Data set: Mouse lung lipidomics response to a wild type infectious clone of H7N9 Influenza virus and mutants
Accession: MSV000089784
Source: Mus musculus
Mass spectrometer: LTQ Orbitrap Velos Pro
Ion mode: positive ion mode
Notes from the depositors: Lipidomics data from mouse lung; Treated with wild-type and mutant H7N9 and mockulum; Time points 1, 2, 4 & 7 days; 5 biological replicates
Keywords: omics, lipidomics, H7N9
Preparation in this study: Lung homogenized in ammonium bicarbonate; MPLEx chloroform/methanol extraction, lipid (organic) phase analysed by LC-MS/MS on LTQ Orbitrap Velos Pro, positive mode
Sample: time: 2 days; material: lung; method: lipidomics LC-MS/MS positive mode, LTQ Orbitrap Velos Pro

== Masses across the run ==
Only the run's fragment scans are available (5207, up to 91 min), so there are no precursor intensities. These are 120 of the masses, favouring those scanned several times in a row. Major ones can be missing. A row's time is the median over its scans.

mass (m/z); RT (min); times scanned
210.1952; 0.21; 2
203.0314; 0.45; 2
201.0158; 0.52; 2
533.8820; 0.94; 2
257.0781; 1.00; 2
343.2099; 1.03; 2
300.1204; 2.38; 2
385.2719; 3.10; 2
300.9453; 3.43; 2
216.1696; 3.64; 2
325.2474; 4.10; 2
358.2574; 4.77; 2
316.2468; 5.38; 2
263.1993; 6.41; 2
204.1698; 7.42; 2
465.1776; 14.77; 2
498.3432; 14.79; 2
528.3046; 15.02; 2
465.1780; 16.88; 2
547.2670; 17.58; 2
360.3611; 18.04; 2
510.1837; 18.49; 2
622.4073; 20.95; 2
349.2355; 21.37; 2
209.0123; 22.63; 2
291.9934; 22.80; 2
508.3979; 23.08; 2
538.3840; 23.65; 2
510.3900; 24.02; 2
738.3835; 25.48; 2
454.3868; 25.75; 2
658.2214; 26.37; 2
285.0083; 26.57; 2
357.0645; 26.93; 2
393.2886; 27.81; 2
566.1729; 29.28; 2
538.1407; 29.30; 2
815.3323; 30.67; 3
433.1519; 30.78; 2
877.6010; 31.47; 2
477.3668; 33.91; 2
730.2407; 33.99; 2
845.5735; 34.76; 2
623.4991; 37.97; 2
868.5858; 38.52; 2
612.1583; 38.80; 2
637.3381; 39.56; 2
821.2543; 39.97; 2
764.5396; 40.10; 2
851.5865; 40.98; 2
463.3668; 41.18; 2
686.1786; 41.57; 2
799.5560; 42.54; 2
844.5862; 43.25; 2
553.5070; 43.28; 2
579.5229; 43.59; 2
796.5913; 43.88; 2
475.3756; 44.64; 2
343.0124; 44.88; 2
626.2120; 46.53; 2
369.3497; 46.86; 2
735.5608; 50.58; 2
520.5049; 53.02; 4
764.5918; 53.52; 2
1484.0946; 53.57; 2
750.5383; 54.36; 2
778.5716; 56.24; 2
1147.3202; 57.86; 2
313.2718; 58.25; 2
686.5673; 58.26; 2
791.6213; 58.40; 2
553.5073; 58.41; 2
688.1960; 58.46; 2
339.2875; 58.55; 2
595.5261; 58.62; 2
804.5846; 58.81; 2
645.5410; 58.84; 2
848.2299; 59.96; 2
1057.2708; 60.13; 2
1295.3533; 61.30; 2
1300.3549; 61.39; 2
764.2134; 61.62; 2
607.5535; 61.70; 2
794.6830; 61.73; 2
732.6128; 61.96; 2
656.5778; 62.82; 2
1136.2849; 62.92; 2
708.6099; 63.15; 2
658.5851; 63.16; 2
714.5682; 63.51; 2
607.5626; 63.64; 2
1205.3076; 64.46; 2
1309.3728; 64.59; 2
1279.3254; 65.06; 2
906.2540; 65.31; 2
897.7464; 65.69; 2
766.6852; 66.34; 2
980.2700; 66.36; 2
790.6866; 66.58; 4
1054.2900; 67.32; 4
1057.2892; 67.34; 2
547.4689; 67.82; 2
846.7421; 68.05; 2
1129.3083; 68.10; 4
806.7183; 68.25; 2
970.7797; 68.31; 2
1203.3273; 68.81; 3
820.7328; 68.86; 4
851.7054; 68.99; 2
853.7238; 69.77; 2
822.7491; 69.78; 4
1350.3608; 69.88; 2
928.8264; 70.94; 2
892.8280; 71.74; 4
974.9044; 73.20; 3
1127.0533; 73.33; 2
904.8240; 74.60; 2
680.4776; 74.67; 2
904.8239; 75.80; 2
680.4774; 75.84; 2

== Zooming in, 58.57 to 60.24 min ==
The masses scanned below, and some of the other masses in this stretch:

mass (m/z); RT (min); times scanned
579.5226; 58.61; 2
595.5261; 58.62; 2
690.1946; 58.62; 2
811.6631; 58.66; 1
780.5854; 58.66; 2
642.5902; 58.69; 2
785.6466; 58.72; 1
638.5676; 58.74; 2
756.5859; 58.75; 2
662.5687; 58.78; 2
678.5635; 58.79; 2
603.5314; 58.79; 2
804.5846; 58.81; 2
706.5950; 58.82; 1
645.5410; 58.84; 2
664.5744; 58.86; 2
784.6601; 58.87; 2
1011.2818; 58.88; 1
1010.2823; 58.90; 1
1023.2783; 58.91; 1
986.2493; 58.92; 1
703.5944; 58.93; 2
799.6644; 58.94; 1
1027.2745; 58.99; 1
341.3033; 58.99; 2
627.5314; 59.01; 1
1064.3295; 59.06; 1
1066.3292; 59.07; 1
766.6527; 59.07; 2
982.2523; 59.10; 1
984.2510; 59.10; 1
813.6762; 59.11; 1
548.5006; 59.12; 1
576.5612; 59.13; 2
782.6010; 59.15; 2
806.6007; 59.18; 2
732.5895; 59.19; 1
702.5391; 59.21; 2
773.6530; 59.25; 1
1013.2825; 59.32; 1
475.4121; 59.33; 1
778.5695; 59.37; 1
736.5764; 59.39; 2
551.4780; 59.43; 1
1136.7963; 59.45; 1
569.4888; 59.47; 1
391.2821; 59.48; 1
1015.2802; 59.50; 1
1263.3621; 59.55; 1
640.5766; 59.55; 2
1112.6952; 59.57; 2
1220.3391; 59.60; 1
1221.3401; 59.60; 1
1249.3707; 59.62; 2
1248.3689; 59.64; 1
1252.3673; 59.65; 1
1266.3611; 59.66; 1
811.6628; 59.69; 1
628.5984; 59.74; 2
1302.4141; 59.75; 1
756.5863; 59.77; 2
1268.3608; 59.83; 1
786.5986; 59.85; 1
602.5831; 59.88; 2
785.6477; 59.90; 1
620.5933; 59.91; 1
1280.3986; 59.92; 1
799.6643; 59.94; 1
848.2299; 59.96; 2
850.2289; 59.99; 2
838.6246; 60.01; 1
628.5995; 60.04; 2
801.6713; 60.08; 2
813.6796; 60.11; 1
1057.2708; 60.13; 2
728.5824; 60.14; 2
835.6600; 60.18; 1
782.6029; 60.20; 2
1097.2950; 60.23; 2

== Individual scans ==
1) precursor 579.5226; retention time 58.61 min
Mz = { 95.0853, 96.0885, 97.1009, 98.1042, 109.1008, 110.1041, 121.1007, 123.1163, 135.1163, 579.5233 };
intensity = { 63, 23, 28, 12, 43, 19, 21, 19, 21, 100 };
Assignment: Small ions: 135.1163 C10H15+, 123.1163 C9H15+, 121.1007 C9H13+, 109.1008 C8H13+, 97.1009 C7H13+, 95.0853 C7H11+.

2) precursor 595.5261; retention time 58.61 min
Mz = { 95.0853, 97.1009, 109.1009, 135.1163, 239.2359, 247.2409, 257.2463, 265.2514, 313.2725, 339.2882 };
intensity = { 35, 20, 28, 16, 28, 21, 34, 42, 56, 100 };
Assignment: Ion C37H71O5+, likely [M+H]+ of C37H70O5; structure open. Class: Glycerolipids.
Peaks: 339.2882 C21H39O3+; 313.2725 C19H37O3+; 265.2514 C18H33O+; 257.2463 C16H33O2+; 247.2409 C18H31+; 239.2359 C16H31O+; 135.1163 C10H15+; 109.1009 C8H13+; 97.1009 C7H13+; 95.0853 C7H11+

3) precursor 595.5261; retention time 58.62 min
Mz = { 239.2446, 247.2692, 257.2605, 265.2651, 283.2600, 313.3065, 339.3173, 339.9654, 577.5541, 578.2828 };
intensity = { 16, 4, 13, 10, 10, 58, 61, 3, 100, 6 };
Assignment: Ion formula C37H71O5+; adduct and structure open. A better scan would help confirm this. Much of the strong signal is not assigned to this ion.

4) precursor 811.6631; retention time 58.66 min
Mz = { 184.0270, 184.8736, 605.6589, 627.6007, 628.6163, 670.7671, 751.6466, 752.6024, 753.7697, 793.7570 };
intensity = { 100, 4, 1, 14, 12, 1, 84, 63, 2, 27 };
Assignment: Probably SM 42:3;O2, C47H91N2O6P, as [M+H]+. Another ion of the same compound would help confirm this.
Peaks: 752.6024 C45H85O6P+•; 751.6466 C45H88N2O4P+ (C2H4O2 lost)

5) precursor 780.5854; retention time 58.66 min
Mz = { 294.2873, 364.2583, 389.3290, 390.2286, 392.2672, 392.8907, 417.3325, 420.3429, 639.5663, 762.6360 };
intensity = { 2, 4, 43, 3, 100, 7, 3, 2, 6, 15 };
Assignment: Tentatively the lipid PE O-40:5 (C45H82NO7P, [M+H]+). A better scan would help confirm this.
Peaks: 639.5663 C43H75O3+; 389.3290 C25H43NO2+•; 364.2583 C18H39NO4P+

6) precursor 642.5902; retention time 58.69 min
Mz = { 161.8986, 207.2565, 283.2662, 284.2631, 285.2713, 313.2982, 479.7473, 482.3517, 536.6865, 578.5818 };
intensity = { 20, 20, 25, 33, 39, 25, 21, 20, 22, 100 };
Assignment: Tentative composition C39H78NO5+. The selected precursor is its M+2 isotope peak.

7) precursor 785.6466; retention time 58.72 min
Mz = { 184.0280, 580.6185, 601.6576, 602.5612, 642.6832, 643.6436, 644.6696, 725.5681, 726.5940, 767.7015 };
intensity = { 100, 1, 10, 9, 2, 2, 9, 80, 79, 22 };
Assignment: Tentatively the lipid SM 40:2;O2 (C45H89N2O6P, [M+H]+). A better scan would help confirm this.
Peaks: 725.5681 C42H80NO6P+•; 644.6696 C44H86NO+; 184.0280 C8H9O3P+•

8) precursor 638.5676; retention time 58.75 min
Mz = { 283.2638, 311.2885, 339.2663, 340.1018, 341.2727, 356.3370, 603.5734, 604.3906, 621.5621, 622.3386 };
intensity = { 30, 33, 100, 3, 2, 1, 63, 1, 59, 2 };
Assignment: Likely inorganic or metal-containing ion.

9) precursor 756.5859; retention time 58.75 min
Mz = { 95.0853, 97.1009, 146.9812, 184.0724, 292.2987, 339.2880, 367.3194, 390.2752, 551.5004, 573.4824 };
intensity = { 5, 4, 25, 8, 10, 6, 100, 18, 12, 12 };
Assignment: Ion formula C43H83NO7P+; adduct and structure open. Class: Glycerophospholipids.
Peaks: 573.4824 C37H65O4+; 551.5004 C35H67O4+; 390.2752 C20H41NO4P+; 367.3194 C23H43O3+; 339.2880 C21H39O3+; 292.2987 C20H38N+; 184.0724 C5H15NO4P+; 97.1009 C7H13+; 95.0853 C7H11+

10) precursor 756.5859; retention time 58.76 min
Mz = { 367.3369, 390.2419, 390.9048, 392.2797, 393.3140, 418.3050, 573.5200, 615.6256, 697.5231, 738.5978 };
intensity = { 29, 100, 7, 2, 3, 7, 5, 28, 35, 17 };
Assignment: Tentative composition C43H83NO7P+.

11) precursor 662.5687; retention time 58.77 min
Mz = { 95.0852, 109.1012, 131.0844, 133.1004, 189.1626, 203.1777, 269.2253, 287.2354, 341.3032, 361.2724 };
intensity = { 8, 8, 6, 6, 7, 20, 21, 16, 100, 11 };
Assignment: Ion C41H76NO5+, likely [M+NH4]+ of C41H72O5; structure open. Class: Glycerolipids.
Peaks: 361.2724 C23H37O3+; 341.3032 C21H41O3+; 287.2354 C20H31O+; 269.2253 C20H29+; 203.1777 C15H23+; 189.1626 C14H21+; 133.1004 C10H13+; 131.0844 C10H11+; 109.1012 C8H13+; 95.0852 C7H11+

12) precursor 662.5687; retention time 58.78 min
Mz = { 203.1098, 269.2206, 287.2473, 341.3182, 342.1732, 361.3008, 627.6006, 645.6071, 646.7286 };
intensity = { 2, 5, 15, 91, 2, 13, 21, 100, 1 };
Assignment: Ion formula C41H76NO5+; adduct and structure open. A better scan would help confirm this. Much of the strong signal is not assigned to this ion.

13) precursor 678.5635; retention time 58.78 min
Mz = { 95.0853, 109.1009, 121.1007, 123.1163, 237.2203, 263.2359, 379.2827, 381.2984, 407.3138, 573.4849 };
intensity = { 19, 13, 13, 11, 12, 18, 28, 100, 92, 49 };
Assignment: Ion C41H76NO6+, likely [M+NH4]+ of C41H72O6; structure open. Class: Glycerolipids.
Peaks: 573.4849 C37H65O4+; 407.3138 C25H43O4+; 381.2984 C23H41O4+; 379.2827 C23H39O4+; 263.2359 C18H31O+; 237.2203 C16H29O+; 123.1163 C9H15+; 121.1007 C9H13+; 109.1009 C8H13+; 95.0853 C7H11+

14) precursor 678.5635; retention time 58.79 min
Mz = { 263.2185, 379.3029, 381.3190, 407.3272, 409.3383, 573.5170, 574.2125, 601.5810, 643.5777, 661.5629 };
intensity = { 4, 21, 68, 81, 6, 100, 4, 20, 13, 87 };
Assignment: Ion formula C41H76NO6+; adduct and structure open. A better scan would help confirm this.

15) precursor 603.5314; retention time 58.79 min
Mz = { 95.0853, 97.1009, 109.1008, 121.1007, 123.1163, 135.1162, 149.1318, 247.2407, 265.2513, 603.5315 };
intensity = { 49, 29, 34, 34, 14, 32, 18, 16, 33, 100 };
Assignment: Ion C39H71O4+, likely [M+H-H2O]+ of C39H72O5; structure open. Class: Glycerolipids.
Peaks: 603.5315 precursor; 265.2513 C18H33O+; 247.2407 C18H31+; 149.1318 C11H17+; 135.1162 C10H15+; 123.1163 C9H15+; 121.1007 C9H13+; 109.1008 C8H13+; 97.1009 C7H13+; 95.0853 C7H11+

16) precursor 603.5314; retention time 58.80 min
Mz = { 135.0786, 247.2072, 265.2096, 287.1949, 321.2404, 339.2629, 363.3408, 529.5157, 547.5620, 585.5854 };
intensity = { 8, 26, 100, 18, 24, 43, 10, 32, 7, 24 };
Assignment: Tentative composition C39H71O4+. Much of the strong signal is not assigned to this ion.

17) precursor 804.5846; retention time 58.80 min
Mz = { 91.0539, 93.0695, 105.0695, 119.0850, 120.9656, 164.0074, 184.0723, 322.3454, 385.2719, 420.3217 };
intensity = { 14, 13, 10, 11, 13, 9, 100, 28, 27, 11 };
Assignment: Ion formula C47H83NO7P+; adduct and structure open. Class: Glycerophospholipids.
Peaks: 420.3217 C22H47NO4P+; 322.3454 C22H44N+; 184.0723 C5H15NO4P+; 119.0850 C9H11+; 105.0695 C8H9+; 93.0695 C7H9+; 91.0539 C7H7+

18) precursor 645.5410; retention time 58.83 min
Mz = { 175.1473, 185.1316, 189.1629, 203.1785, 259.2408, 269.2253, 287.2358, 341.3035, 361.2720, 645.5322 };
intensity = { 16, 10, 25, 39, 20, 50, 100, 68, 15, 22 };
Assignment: Comes out with scan 11, and the two masses fit one molecule, C41H72O5, as [M+NH4]+ there and [M+H]+ here. So this ion is probably C41H73O5+.
Peaks: 361.2720 C23H37O3+; 341.3035 C21H41O3+; 287.2358 C20H31O+; 269.2253 C20H29+; 259.2408 C19H31+; 203.1785 C15H23+; 189.1629 C14H21+; 185.1316 C14H17+; 175.1473 C13H19+

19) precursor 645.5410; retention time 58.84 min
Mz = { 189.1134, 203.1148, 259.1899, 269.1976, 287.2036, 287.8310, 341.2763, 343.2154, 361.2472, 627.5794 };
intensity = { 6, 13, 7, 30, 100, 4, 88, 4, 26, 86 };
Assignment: Appears at about the same time as scan 11, and the two masses fit one molecule, C41H72O5, as [M+NH4]+ there and [M+H]+ here. So this ion is probably C41H73O5+.

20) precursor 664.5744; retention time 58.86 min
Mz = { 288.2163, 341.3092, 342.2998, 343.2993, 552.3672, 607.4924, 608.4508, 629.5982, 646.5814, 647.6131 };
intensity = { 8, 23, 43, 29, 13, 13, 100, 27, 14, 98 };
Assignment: Tentative composition C41H76NO5+. The selected precursor is its M+2 isotope peak.

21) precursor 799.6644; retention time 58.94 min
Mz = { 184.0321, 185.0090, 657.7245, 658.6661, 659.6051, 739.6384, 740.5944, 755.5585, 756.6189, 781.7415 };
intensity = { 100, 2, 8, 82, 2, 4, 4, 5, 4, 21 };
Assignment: Ion formula C46H92N2O6P+; adduct and structure open. A better scan would help confirm this.

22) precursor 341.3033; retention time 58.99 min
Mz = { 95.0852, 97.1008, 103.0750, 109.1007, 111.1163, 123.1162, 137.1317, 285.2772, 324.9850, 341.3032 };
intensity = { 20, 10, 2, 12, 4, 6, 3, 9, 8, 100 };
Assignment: Probably MG 18:0, C21H42O4, as [M+H-H2O]+.
Peaks: 341.3032 precursor; 285.2772 C18H37O2+ (C3H4O lost); 137.1317 C10H17+; 123.1162 C9H15+; 111.1163 C8H15+; 109.1007 C8H13+; 103.0750 C5H11O2+; 97.1008 C7H13+; 95.0852 C7H11+

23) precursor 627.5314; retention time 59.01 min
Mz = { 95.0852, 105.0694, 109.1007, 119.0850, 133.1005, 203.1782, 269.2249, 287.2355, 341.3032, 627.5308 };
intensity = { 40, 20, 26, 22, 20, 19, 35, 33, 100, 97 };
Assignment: Tentative composition C41H71O4+.
Peaks: 627.5308 precursor; 341.3032 C21H41O3+; 287.2355 C20H31O+; 269.2249 C20H29+; 203.1782 C15H23+; 133.1005 C10H13+; 119.0850 C9H11+; 109.1007 C8H13+; 105.0694 C8H9+; 95.0852 C7H11+

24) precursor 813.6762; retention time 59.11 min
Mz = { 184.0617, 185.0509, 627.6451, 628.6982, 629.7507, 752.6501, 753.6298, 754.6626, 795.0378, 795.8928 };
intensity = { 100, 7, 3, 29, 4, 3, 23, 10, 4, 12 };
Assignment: Tentative composition C47H94N2O6P+. A better scan would help confirm this.
Peaks: 184.0617 C11H8N2O+•

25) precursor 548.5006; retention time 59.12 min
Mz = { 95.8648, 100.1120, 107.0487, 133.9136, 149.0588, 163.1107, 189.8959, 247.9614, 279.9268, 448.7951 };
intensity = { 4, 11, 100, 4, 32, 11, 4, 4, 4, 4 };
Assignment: [M+NH4]+ of C35H62O3; a weak lead is Irganox 1076, CCCCCCCCCCCCCCCCCCOC(=O)CCc1cc(C(C)(C)C)c(O)c(C(C)(C)C)c1 or something close to it.
Possible structures for C35H62O3 [M+NH4]+ (probability): 20% Irganox 1076, CCCCCCCCCCCCCCCCCCOC(=O)CCc1cc(C(C)(C)C)c(O)c(C(C)(C)C)c1; 3% docosyl 3-(3-tert-butyl-4-hydroxyphenyl)propanoate, CCCCCCCCCCCCCCCCCCCCCCOC(=O)CCc1ccc(O)c(C(C)(C)C)c1; 77% not listed
Peaks: 163.1107 C11H15O+; 149.0588 C9H9O2+; 107.0487 C7H7O+

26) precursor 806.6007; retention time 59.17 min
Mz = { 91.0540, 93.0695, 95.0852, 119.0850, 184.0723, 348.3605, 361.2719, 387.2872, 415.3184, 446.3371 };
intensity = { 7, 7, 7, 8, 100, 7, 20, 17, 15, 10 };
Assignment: Tentative composition C47H85NO7P+.
Peaks: 446.3371 C24H49NO4P+; 415.3184 C27H43O3+; 387.2872 C25H39O3+; 361.2719 C23H37O3+; 348.3605 C24H46N+; 184.0723 C5H15NO4P+; 119.0850 C9H11+; 95.0852 C7H11+; 93.0695 C7H9+; 91.0540 C7H7+

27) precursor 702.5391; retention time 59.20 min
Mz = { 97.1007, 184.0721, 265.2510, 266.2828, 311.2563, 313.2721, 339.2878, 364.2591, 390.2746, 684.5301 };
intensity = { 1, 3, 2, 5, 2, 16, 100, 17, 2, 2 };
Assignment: Ion C39H77NO7P+, likely [M+H]+ of C39H76NO7P; structure open. Class: Glycerophospholipids.
Peaks: 364.2591 C18H39NO4P+; 339.2878 C21H39O3+; 313.2721 C19H37O3+; 266.2828 C18H36N+

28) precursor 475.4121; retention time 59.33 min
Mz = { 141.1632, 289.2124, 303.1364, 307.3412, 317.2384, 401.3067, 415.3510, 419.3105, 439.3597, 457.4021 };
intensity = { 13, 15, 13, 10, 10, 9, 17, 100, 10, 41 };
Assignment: Tentative composition C31H55O3+. Much of the strong signal is not assigned to this ion.

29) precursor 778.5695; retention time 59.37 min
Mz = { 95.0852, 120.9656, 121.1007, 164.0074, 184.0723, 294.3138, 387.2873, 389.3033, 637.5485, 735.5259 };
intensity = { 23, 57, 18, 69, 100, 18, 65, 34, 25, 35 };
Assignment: Ion formula C45H81NO7P+; adduct and structure open. Class: Glycerophospholipids.
Peaks: 735.5259 C43H76O7P+ (C2H5N lost); 389.3033 C25H41O3+; 387.2873 C25H39O3+; 294.3138 C20H40N+; 184.0723 C5H15NO4P+; 121.1007 C9H13+; 95.0852 C7H11+

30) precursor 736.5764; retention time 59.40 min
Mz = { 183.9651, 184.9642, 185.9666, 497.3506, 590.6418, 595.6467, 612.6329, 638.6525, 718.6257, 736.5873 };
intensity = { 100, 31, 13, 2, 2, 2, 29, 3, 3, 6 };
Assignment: Tentative composition C40H83NO8P+. A better scan would help confirm this.

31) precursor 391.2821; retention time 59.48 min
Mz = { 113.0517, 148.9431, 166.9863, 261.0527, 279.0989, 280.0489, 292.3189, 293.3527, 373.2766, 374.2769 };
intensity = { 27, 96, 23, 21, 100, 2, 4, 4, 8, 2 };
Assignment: Tentative composition C24H39O4+. A better scan would help confirm this. Much of the strong signal is not assigned to this ion.

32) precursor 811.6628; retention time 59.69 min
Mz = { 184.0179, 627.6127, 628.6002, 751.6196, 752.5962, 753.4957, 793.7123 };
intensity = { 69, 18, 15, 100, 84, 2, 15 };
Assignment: Tentatively the lipid SM 42:3;O2 (C47H91N2O6P, [M+H]+). Another ion of the same compound would help confirm this.
Peaks: 752.5962 C44H83NO6P+ (C3H9N lost); 751.6196 C45H86NO5P+•; 628.6002 C42H78NO2+

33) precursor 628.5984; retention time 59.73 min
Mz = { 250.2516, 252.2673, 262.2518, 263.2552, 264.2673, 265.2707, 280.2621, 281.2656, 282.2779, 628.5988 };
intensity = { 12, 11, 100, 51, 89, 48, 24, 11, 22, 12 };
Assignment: [M+H-H2O]+ of Cer 42:3;O2, C42H79NO3 (rule-based lipid annotation).
Peaks: 628.5988 precursor; 282.2779 C18H36NO+; 280.2621 C18H34NO+; 264.2673 C18H34N+; 262.2518 C18H32N+; 252.2673 C17H34N+; 250.2516 C17H32N+

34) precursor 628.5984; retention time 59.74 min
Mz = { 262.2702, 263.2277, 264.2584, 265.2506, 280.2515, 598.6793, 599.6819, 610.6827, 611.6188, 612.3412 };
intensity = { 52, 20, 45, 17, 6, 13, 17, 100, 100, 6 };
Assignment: Ion formula C42H78NO2+; adduct and structure open. A better scan would help confirm this. Much of the strong signal is not assigned to this ion.

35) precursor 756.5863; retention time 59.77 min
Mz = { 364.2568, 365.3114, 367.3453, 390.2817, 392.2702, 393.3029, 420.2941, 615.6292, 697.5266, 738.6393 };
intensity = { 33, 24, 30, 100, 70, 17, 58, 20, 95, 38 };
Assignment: Tentative composition C43H83NO7P+.

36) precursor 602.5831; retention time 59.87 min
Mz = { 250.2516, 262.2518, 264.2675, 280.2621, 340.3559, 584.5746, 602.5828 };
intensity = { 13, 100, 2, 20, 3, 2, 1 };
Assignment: Ion formula C40H76NO2+; adduct and structure open. Class: Fatty Acyls.
Peaks: 602.5828 precursor; 280.2621 C18H34NO+; 262.2518 C18H32N+; 250.2516 C17H32N+

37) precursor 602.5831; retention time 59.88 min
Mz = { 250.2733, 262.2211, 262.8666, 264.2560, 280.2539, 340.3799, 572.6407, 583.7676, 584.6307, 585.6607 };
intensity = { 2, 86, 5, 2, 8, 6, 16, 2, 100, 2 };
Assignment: Ion formula C40H76NO2+; adduct and structure open. A better scan would help confirm this. Much of the strong signal is not assigned to this ion.

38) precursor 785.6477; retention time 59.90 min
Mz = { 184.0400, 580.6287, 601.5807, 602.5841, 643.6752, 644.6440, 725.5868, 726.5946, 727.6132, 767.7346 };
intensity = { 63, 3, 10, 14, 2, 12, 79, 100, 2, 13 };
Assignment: Tentative composition C45H90N2O6P+.

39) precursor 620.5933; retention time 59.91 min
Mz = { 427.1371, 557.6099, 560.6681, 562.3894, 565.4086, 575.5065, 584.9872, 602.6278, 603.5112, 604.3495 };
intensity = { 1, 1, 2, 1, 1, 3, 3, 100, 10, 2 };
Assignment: Tentative composition C40H78NO3+. Another ion of the same compound would help confirm this. Much of the strong signal is not assigned to this ion.

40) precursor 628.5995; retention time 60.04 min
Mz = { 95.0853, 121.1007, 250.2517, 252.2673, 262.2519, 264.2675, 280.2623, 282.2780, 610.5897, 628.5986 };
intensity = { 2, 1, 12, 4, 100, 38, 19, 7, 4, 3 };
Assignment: Cer 42:3;O2, C42H79NO3, [M+H-H2O]+; ceramide by its class-specific fragments.
Peaks: 628.5986 precursor; 610.5897 C42H76NO+ (H2O lost); 282.2780 C18H36NO+; 280.2623 C18H34NO+; 264.2675 C18H34N+; 262.2519 C18H32N+; 250.2517 C17H32N+

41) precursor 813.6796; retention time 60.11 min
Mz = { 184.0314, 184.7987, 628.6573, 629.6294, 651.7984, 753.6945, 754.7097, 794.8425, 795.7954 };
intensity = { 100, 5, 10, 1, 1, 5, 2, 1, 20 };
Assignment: Ion formula C47H94N2O6P+; adduct and structure open. Another ion of the same compound would help confirm this.

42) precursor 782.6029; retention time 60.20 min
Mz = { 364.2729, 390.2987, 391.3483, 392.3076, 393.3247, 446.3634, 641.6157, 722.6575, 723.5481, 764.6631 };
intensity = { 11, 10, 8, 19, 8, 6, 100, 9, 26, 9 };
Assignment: Tentative composition C45H85NO7P+. A better scan would help confirm this.
Peaks: 446.3634 C28H48NO3+; 390.2987 C24H40NO3+

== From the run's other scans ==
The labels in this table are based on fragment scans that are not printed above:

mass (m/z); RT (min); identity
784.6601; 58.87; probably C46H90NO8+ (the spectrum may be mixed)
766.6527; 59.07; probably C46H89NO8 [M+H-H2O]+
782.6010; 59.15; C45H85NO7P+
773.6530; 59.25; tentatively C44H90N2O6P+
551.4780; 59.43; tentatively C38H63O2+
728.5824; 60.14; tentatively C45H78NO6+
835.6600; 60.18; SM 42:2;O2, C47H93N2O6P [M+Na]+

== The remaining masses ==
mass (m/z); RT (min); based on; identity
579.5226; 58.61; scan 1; unknown
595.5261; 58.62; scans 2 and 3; probably C37H70O5 [M+H]+
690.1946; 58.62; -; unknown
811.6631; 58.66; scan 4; likely SM 42:3;O2, C47H91N2O6P [M+H]+
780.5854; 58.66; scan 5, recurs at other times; tentatively PE O-40:5, C45H82NO7P [M+H]+ (perhaps background, or a peak's tail)
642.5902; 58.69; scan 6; perhaps an isotope peak of C39H78NO5+
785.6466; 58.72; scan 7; tentatively SM 40:2;O2, C45H89N2O6P [M+H]+
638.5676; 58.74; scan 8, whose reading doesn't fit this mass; unknown
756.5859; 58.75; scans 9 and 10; C43H83NO7P+
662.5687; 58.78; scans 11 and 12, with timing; probably [M+NH4]+ of the molecule that gives 645.5410 (C41H72O5)
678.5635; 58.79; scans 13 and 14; probably C41H72O6 [M+NH4]+
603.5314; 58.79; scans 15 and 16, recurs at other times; probably C39H72O5 [M+H-H2O]+ (perhaps background, or a peak's tail)
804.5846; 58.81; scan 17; C47H83NO7P+
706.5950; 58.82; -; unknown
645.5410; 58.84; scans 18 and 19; probably C41H72O5 [M+H]+
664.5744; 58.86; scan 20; perhaps an isotope peak of C41H76NO5+
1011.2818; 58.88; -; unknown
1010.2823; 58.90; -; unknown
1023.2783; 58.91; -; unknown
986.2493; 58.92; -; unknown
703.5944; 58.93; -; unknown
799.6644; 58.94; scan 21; probably C46H92N2O6P+
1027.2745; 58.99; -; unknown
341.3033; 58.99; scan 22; likely MG 18:0, C21H42O4 [M+H-H2O]+
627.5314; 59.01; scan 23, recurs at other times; tentatively C41H71O4+ (perhaps background, or a peak's tail)
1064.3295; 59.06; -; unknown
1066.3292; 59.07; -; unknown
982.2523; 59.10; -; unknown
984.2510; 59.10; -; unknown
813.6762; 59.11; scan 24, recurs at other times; tentatively C47H94N2O6P+ (perhaps background, or a peak's tail)
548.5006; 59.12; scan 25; tentatively Irganox 1076 or an isomer, C35H62O3 [M+NH4]+, usually a lab contaminant
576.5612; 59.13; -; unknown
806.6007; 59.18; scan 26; tentatively C47H85NO7P+
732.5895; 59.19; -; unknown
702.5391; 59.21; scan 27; probably C39H76NO7P [M+H]+
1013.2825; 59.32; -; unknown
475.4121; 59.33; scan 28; tentatively C31H55O3+ (the spectrum may be mixed)
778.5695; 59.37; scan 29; C45H81NO7P+
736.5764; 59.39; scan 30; tentatively C40H83NO8P+
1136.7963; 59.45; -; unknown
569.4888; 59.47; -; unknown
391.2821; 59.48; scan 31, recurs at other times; tentatively C24H39O4+ (the spectrum may be mixed) (perhaps background, or a peak's tail)
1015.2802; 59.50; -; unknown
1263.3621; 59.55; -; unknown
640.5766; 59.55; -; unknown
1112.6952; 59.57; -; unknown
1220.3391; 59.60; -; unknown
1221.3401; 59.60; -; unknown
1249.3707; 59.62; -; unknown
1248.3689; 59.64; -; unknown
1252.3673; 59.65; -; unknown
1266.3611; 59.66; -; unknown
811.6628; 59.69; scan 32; tentatively SM 42:3;O2, C47H91N2O6P [M+H]+
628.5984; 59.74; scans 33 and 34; Cer 42:3;O2, C42H79NO3 [M+H-H2O]+
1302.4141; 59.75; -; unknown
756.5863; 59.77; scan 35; tentatively C43H83NO7P+
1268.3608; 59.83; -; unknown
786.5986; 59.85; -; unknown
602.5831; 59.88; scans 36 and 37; C40H76NO2+
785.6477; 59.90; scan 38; tentatively C45H90N2O6P+
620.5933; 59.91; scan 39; tentatively C40H78NO3+ (the spectrum may be mixed)
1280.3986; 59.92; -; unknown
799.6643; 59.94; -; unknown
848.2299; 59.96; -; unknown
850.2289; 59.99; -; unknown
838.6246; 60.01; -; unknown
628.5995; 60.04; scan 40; Cer 42:3;O2, C42H79NO3 [M+H-H2O]+
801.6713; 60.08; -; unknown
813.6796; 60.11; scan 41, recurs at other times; probably C47H94N2O6P+ (perhaps background, or a peak's tail)
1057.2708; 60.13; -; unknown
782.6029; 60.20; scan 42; tentatively C45H85NO7P+
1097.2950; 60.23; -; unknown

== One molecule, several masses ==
- At 58.84 min, 2 masses probably come from one molecule, C41H72O5: 645.5410 [M+H]+ and 662.5687 [M+NH4]+.